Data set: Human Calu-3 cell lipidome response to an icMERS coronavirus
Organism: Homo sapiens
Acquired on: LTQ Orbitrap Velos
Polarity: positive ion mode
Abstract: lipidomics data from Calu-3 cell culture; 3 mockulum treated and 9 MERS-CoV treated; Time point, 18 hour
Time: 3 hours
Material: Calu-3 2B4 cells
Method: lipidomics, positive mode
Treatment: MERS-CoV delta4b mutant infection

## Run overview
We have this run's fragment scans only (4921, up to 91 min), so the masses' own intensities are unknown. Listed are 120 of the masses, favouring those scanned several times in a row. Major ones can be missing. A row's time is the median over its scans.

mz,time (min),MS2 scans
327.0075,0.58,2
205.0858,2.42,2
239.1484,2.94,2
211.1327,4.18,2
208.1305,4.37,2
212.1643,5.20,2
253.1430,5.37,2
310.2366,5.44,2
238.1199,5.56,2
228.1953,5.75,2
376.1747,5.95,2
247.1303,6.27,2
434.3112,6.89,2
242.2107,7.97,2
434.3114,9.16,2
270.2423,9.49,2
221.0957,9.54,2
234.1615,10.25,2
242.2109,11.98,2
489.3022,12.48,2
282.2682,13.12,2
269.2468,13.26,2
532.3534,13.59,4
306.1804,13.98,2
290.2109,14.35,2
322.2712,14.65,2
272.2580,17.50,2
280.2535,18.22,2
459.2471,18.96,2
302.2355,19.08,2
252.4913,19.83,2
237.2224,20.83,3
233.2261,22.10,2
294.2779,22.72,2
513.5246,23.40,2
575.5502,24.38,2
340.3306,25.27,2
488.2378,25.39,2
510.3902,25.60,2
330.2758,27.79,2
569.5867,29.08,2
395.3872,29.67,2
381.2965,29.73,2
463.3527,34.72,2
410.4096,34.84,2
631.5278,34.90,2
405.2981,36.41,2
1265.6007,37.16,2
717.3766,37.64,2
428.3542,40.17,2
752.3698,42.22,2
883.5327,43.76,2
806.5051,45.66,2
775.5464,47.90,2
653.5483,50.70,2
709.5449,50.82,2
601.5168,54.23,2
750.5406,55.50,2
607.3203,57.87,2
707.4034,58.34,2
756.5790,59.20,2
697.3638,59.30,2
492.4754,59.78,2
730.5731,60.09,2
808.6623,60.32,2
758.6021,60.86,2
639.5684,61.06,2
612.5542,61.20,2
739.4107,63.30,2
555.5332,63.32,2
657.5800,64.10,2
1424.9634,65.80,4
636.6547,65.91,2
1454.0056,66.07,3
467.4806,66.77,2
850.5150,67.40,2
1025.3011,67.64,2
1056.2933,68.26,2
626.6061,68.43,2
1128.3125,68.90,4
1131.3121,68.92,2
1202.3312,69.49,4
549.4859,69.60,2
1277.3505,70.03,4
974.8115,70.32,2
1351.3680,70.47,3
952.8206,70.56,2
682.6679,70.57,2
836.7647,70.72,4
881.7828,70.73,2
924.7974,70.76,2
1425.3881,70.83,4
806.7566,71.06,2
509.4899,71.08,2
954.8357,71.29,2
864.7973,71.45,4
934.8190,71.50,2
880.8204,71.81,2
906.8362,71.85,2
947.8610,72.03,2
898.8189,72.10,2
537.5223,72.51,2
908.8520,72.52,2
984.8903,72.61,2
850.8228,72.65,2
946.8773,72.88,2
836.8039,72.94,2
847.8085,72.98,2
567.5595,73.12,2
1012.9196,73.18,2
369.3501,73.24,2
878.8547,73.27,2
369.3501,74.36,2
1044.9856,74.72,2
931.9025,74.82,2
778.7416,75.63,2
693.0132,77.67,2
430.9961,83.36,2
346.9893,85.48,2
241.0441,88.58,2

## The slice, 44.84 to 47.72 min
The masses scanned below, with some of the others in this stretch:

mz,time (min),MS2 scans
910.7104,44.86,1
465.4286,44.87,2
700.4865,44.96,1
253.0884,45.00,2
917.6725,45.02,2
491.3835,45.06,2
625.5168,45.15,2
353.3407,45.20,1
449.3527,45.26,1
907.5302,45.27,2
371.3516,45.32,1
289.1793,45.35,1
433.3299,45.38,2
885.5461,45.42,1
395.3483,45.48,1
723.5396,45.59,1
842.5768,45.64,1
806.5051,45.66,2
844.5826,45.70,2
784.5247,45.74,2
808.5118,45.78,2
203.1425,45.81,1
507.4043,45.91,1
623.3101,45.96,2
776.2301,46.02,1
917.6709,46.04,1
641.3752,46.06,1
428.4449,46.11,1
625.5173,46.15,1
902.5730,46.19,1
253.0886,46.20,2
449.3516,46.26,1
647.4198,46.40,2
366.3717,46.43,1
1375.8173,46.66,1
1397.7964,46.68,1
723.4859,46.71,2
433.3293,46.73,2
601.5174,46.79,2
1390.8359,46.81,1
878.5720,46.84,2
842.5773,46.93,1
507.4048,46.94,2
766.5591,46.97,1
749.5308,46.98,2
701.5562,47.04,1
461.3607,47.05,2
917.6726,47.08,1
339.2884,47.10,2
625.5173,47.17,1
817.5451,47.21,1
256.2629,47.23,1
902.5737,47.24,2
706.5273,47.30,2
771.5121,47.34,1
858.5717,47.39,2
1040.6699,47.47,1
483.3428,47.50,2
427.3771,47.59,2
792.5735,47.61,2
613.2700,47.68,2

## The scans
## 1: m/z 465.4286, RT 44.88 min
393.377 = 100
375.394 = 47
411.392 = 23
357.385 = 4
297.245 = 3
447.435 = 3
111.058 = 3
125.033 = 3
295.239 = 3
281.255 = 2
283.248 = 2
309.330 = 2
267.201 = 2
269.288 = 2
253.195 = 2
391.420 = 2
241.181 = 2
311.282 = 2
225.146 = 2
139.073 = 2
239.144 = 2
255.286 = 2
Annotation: Best ion formula, uncertain: C30H57O3+. Another ion of the same compound would help confirm this. Some main peaks are unassigned, so the spectrum may be mixed.

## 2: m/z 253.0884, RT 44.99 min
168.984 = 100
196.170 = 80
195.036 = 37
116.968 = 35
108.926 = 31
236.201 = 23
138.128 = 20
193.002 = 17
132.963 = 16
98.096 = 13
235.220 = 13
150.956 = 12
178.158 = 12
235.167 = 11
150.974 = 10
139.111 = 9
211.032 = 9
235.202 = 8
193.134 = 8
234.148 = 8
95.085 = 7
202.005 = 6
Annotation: By mass alone: 95.085 C7H11+.

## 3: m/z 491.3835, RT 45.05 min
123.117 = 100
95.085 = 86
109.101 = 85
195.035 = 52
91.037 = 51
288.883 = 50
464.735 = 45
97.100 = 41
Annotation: Best ion formula, uncertain: C29H51N2O4+. Estimated probability 0.55.
Candidates for C29H47NO4 [M+NH4]+, with the chance of each: CC(=O)OC1CCC2(C)C(=C([N+](=O)[O-])CC3C2CCC2(C)C(C(C)CCCC(C)C)CCC32)C1, p=0.39; not listed, p=0.61
Assigned peaks: 95.085 C7H11+; 97.100 C7H13+; 109.101 C8H13+; 123.117 C9H15+

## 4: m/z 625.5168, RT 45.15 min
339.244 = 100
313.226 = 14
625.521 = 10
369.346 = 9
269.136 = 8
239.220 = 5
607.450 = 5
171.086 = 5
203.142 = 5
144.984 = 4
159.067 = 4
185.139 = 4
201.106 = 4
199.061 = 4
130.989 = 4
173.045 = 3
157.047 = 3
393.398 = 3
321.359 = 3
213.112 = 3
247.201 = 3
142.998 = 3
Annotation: The ion is C41H69O4+. This scan alone may not settle the call. Some main peaks are unassigned, so the spectrum may be mixed.

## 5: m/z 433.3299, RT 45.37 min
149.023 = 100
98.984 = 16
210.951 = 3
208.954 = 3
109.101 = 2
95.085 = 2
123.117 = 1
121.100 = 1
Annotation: Best ion formula, uncertain: C27H45O4+. Estimated probability 0.58.
Candidates for C27H44O4 [M+H]+, with the chance of each: 2-O-decyl 1-O-nonyl benzene-1,2-dicarboxylate, CCCCCCCCCCOC(=O)c1ccccc1C(=O)OCCCCCCCCC, p=0.16; not listed, p=0.84
Assigned peaks: 149.023 C8H5O3+

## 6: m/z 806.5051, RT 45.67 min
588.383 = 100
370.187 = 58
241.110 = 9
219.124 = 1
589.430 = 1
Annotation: Ion C48H69N3NaO6+, likely [M+Na]+ of C48H69N3O6; structure open. Estimated probability 0.75. Class: Benzene and substituted derivatives. This scan alone may not settle the call.
Assigned peaks: 370.187 C19H27N2NaO4+•

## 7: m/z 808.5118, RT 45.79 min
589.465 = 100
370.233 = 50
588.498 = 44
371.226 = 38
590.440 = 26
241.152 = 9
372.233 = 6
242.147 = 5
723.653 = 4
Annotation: Best ion formula, uncertain: C48H69N3NaO6+. The selected precursor is its M+2 isotope peak. Estimated probability 0.59.

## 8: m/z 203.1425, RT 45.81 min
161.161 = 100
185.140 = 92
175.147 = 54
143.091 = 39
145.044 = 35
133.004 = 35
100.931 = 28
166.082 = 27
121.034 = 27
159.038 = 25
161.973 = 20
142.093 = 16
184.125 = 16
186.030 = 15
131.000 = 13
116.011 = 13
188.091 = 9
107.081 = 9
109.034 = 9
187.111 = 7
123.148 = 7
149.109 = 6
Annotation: Neutral losses: CO to 175.147.

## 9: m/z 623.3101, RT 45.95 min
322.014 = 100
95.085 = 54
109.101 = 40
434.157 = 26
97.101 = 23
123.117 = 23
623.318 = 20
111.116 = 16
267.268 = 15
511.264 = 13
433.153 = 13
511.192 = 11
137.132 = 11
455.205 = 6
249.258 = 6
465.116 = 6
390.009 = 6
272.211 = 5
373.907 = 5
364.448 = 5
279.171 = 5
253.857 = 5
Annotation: By mass alone: 137.132 C10H17+, 123.117 C9H15+, 111.116 C8H15+, 109.101 C8H13+, 97.101 C7H13+, 95.085 C7H11+.

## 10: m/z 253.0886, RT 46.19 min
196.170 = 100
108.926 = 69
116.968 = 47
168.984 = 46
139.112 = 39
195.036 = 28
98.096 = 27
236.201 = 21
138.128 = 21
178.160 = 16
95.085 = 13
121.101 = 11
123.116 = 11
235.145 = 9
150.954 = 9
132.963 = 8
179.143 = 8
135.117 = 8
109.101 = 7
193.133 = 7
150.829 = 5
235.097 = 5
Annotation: By mass alone: 139.112 C9H15O+, 135.117 C10H15+, 123.116 C9H15+, 121.101 C9H13+, 109.101 C8H13+, 95.085 C7H11+.

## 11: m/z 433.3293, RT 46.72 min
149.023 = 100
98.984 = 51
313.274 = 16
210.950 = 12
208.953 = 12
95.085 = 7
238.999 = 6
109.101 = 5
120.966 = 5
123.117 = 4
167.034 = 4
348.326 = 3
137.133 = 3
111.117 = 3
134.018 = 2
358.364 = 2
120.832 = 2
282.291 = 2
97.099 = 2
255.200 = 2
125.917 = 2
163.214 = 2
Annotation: Best ion formula, uncertain: C27H45O4+. Estimated probability 0.58.
Candidates for C27H44O4 [M+H]+, with the chance of each: 2-O-decyl 1-O-nonyl benzene-1,2-dicarboxylate, CCCCCCCCCCOC(=O)c1ccccc1C(=O)OCCCCCCCCC, p=0.16; not listed, p=0.84
Assigned peaks: 95.085 C7H11+; 109.101 C8H13+; 123.117 C9H15+; 149.023 C8H5O3+; 313.274 C19H37O3+

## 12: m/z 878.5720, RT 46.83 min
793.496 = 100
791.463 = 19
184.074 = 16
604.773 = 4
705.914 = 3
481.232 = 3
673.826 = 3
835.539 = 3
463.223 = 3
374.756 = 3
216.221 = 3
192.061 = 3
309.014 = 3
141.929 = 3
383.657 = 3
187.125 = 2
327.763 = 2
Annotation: Best ion formula, uncertain: C45H85NO13P+. Another ion of the same compound would help confirm this.

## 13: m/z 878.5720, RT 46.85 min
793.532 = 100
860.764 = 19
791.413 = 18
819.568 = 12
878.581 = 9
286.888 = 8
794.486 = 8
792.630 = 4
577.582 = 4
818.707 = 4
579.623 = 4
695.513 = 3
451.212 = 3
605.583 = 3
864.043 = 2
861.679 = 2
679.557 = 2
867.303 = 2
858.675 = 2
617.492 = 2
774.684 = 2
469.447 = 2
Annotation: Best ion formula, uncertain: C45H85NO13P+. Another ion of the same compound would help confirm this.

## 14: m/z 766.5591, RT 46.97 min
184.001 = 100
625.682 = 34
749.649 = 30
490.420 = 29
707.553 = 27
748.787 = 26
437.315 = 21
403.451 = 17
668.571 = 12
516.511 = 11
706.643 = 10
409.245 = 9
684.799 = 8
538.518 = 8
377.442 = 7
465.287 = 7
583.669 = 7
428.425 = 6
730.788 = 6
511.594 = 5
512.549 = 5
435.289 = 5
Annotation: Best ion formula, uncertain: C40H81NO10P+. This scan alone may not settle the call.

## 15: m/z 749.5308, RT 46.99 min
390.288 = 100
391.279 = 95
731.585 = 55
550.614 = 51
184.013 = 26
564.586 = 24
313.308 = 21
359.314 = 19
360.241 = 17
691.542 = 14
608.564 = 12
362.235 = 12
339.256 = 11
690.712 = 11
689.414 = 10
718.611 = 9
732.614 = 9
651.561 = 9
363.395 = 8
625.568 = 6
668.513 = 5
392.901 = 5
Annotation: Best ion formula, uncertain: C40H78O10P+. This scan alone may not settle the call.

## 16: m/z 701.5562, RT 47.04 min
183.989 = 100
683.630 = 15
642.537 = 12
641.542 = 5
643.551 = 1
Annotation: Ion C39H78N2O6P+, likely [M+H]+ of C39H77N2O6P; structure open. This scan alone may not settle the call. Estimated probability 0.76.

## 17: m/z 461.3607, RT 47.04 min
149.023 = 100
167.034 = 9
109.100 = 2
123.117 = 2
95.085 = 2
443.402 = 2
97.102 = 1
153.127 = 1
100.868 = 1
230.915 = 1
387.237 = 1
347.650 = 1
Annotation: Ion C29H49O4+, likely [M+H]+ of C29H48O4; structure open. Estimated probability 0.89. Class: Benzene and substituted derivatives.
Candidates for C29H48O4 [M+H]+, with the chance of each: 1-O-decyl 2-O-undecyl benzene-1,2-dicarboxylate, CCCCCCCCCCCOC(=O)c1ccccc1C(=O)OCCCCCCCCCC, p=0.16; 2-henicosoxycarbonylbenzoic acid, CCCCCCCCCCCCCCCCCCCCCOC(=O)c1ccccc1C(=O)O, p=0.10; 2-O-heptan-2-yl 1-O-tetradecyl benzene-1,2-dicarboxylate, CCCCCCCCCCCCCCOC(=O)c1ccccc1C(=O)OC(C)CCCCC, p=0.03; not listed, p=0.71
Assigned peaks: 149.023 C8H5O3+; 167.034 C8H7O4+

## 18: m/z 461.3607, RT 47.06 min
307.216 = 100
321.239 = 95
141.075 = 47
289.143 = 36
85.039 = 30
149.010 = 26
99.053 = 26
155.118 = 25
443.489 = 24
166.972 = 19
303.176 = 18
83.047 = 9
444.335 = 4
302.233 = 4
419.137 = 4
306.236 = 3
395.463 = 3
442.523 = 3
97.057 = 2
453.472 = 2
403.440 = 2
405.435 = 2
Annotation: Best ion formula, uncertain: C29H49O4+. This scan alone may not settle the call. Some main peaks are unassigned, so the spectrum may be mixed.

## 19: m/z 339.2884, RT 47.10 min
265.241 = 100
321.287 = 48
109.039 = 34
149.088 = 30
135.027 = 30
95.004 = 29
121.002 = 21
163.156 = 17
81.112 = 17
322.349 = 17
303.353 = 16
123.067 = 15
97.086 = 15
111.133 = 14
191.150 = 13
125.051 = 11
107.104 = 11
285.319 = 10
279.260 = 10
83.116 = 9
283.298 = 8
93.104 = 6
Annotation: The ion is C21H39O3+. This scan alone may not settle the call. Some main peaks are unassigned, so the spectrum may be mixed.

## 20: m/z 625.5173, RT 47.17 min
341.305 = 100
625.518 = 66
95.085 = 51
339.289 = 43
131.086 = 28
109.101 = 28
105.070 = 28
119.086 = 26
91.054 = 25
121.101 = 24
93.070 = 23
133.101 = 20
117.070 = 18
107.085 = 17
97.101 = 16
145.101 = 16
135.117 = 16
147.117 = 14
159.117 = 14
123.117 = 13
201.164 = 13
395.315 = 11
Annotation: Best ion formula, uncertain: C41H69O4+.
Assigned peaks: 91.054 C7H7+; 93.070 C7H9+; 95.085 C7H11+; 97.101 C7H13+; 105.070 C8H9+; 107.085 C8H11+; 109.101 C8H13+; 117.070 C9H9+; 119.086 C9H11+; 121.101 C9H13+; 123.117 C9H15+; 131.086 C10H11+; 133.101 C10H13+; 135.117 C10H15+; 145.101 C11H13+; 147.117 C11H15+; 159.117 C12H15+; 201.164 C15H21+; 339.289 C21H39O3+; 341.305 C21H41O3+; 395.315 C24H43O4+; 625.518 C41H69O4+ (precursor)

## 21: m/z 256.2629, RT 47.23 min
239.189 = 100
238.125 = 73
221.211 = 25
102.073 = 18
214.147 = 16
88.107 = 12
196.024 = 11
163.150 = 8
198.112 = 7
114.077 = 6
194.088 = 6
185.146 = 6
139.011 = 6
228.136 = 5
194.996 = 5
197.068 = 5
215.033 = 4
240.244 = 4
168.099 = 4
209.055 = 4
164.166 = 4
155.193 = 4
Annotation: Best ion formula, uncertain: C16H34NO+. Some main peaks are unassigned, so the spectrum may be mixed.

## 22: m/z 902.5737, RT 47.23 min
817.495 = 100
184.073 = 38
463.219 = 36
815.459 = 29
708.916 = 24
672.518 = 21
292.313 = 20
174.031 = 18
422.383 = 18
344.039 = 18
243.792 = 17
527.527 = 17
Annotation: Best ion formula, uncertain: C47H85NO13P+. Another ion of the same compound would help confirm this.

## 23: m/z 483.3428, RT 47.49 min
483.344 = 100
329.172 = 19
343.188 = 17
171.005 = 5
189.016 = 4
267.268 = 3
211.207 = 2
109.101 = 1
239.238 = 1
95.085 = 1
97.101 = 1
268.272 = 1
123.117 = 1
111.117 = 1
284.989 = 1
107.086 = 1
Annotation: Ion C29H48NaO4+, likely [M+Na]+ of C29H48O4; structure open. Estimated probability 0.96. Class: Benzene and substituted derivatives.
Candidates for C29H48O4 [M+Na]+, with the chance of each: 1-O-decyl 2-O-undecyl benzene-1,2-dicarboxylate, CCCCCCCCCCCOC(=O)c1ccccc1C(=O)OCCCCCCCCCC, p=0.27; 1-O-decyl 2-O-(9-methyldecyl) benzene-1,2-dicarboxylate, CCCCCCCCCCOC(=O)c1ccccc1C(=O)OCCCCCCCCC(C)C, p=0.10; CC(C)CCCCCCCCOC(=O)c1ccccc1C(=O)OCCCCCCCC(C)C, p=0.07; 2-O-(8-methylnonyl) 1-O-undecyl benzene-1,2-dicarboxylate, CCCCCCCCCCCOC(=O)c1ccccc1C(=O)OCCCCCCCC(C)C, p=0.05; not listed, p=0.51
Assigned peaks: 95.085 C7H11+; 97.101 C7H13+; 109.101 C8H13+; 189.016 C8H6NaO4+; 239.238 C16H31O+; 267.268 C18H35O+; 329.172 C18H26NaO4+; 343.188 C19H28NaO4+; 483.344 C29H48NaO4+ (precursor)

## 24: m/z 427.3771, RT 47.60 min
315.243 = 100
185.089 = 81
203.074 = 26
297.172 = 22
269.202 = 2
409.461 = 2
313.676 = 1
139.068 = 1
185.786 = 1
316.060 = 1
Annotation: The ion is C26H51O4+. This scan alone may not settle the call. Some main peaks are unassigned, so the spectrum may be mixed.

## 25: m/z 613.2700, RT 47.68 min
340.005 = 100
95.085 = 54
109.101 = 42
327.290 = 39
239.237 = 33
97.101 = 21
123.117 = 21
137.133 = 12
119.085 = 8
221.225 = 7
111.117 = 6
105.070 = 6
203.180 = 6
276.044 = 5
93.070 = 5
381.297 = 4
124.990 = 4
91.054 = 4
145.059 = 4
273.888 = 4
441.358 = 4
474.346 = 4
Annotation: Candidate ion formulas, none certain: C27H41N4O12+, score 0.11. By mass alone: 137.133 C10H17+, 123.117 C9H15+, 119.085 C9H11+, 111.117 C8H15+, 109.101 C8H13+, 105.070 C8H9+, 97.101 C7H13+, 95.085 C7H11+.

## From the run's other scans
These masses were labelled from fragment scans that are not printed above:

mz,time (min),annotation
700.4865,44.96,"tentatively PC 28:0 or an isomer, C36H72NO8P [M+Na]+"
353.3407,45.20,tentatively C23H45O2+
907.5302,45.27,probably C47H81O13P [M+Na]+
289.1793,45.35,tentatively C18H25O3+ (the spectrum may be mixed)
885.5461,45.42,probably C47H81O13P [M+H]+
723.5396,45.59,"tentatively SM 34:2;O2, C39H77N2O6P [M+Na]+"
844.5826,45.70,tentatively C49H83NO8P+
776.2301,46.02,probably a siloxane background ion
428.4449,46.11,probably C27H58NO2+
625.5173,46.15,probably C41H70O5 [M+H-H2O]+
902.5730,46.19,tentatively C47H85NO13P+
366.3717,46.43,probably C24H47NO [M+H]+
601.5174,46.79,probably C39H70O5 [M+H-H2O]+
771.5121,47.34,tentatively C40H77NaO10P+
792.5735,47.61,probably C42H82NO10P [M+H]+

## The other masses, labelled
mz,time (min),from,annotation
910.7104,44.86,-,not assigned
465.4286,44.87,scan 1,tentatively C30H57O3+ (the spectrum may be mixed)
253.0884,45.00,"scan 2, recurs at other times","not assigned (perhaps background, or a peak's tail)"
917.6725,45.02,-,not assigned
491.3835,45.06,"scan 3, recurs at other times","tentatively C29H51N2O4+ (perhaps background, or a peak's tail)"
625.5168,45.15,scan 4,probably C41H69O4+ (the spectrum may be mixed)
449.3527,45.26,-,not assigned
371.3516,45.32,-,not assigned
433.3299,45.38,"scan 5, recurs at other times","tentatively C27H45O4+ (perhaps background, or a peak's tail)"
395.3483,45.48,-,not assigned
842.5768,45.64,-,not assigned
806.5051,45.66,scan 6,probably C48H69N3O6 [M+Na]+
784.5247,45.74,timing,probably [M+H]+ of the molecule that gives 806.5051 (C48H69N3O6)
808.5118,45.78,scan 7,perhaps an isotope peak of C48H69N3NaO6+
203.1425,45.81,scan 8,not assigned
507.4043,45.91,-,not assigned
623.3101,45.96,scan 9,not assigned
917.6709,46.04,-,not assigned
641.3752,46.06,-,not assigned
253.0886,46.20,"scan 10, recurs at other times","not assigned (perhaps background, or a peak's tail)"
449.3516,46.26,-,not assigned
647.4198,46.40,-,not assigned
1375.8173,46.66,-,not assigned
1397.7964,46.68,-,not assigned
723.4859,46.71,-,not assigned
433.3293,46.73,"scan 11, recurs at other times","tentatively C27H45O4+ (perhaps background, or a peak's tail)"
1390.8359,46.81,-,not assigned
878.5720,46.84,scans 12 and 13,tentatively C45H85NO13P+
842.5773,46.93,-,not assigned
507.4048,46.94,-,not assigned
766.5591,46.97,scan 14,tentatively C40H81NO10P+
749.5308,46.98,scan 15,tentatively C40H78O10P+
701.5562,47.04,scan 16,probably C39H77N2O6P [M+H]+
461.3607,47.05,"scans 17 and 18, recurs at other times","probably C29H48O4 [M+H]+ (perhaps background, or a peak's tail)"
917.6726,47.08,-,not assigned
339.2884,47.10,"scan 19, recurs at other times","probably C21H39O3+ (the spectrum may be mixed) (perhaps background, or a peak's tail)"
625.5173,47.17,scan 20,tentatively C41H69O4+
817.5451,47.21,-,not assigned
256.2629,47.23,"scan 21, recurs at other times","tentatively C16H34NO+ (the spectrum may be mixed) (perhaps background, or a peak's tail)"
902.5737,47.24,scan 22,tentatively C47H85NO13P+
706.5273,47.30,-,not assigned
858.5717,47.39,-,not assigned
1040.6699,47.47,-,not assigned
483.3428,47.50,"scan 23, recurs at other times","probably C29H48O4 [M+Na]+ (perhaps background, or a peak's tail)"
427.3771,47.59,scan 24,probably C26H51O4+ (the spectrum may be mixed)
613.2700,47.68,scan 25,not assigned

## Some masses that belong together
- At 45.66 min, 2 masses probably come from one molecule, C48H69N3O6: 806.5051 [M+Na]+ and 784.5247 [M+H]+.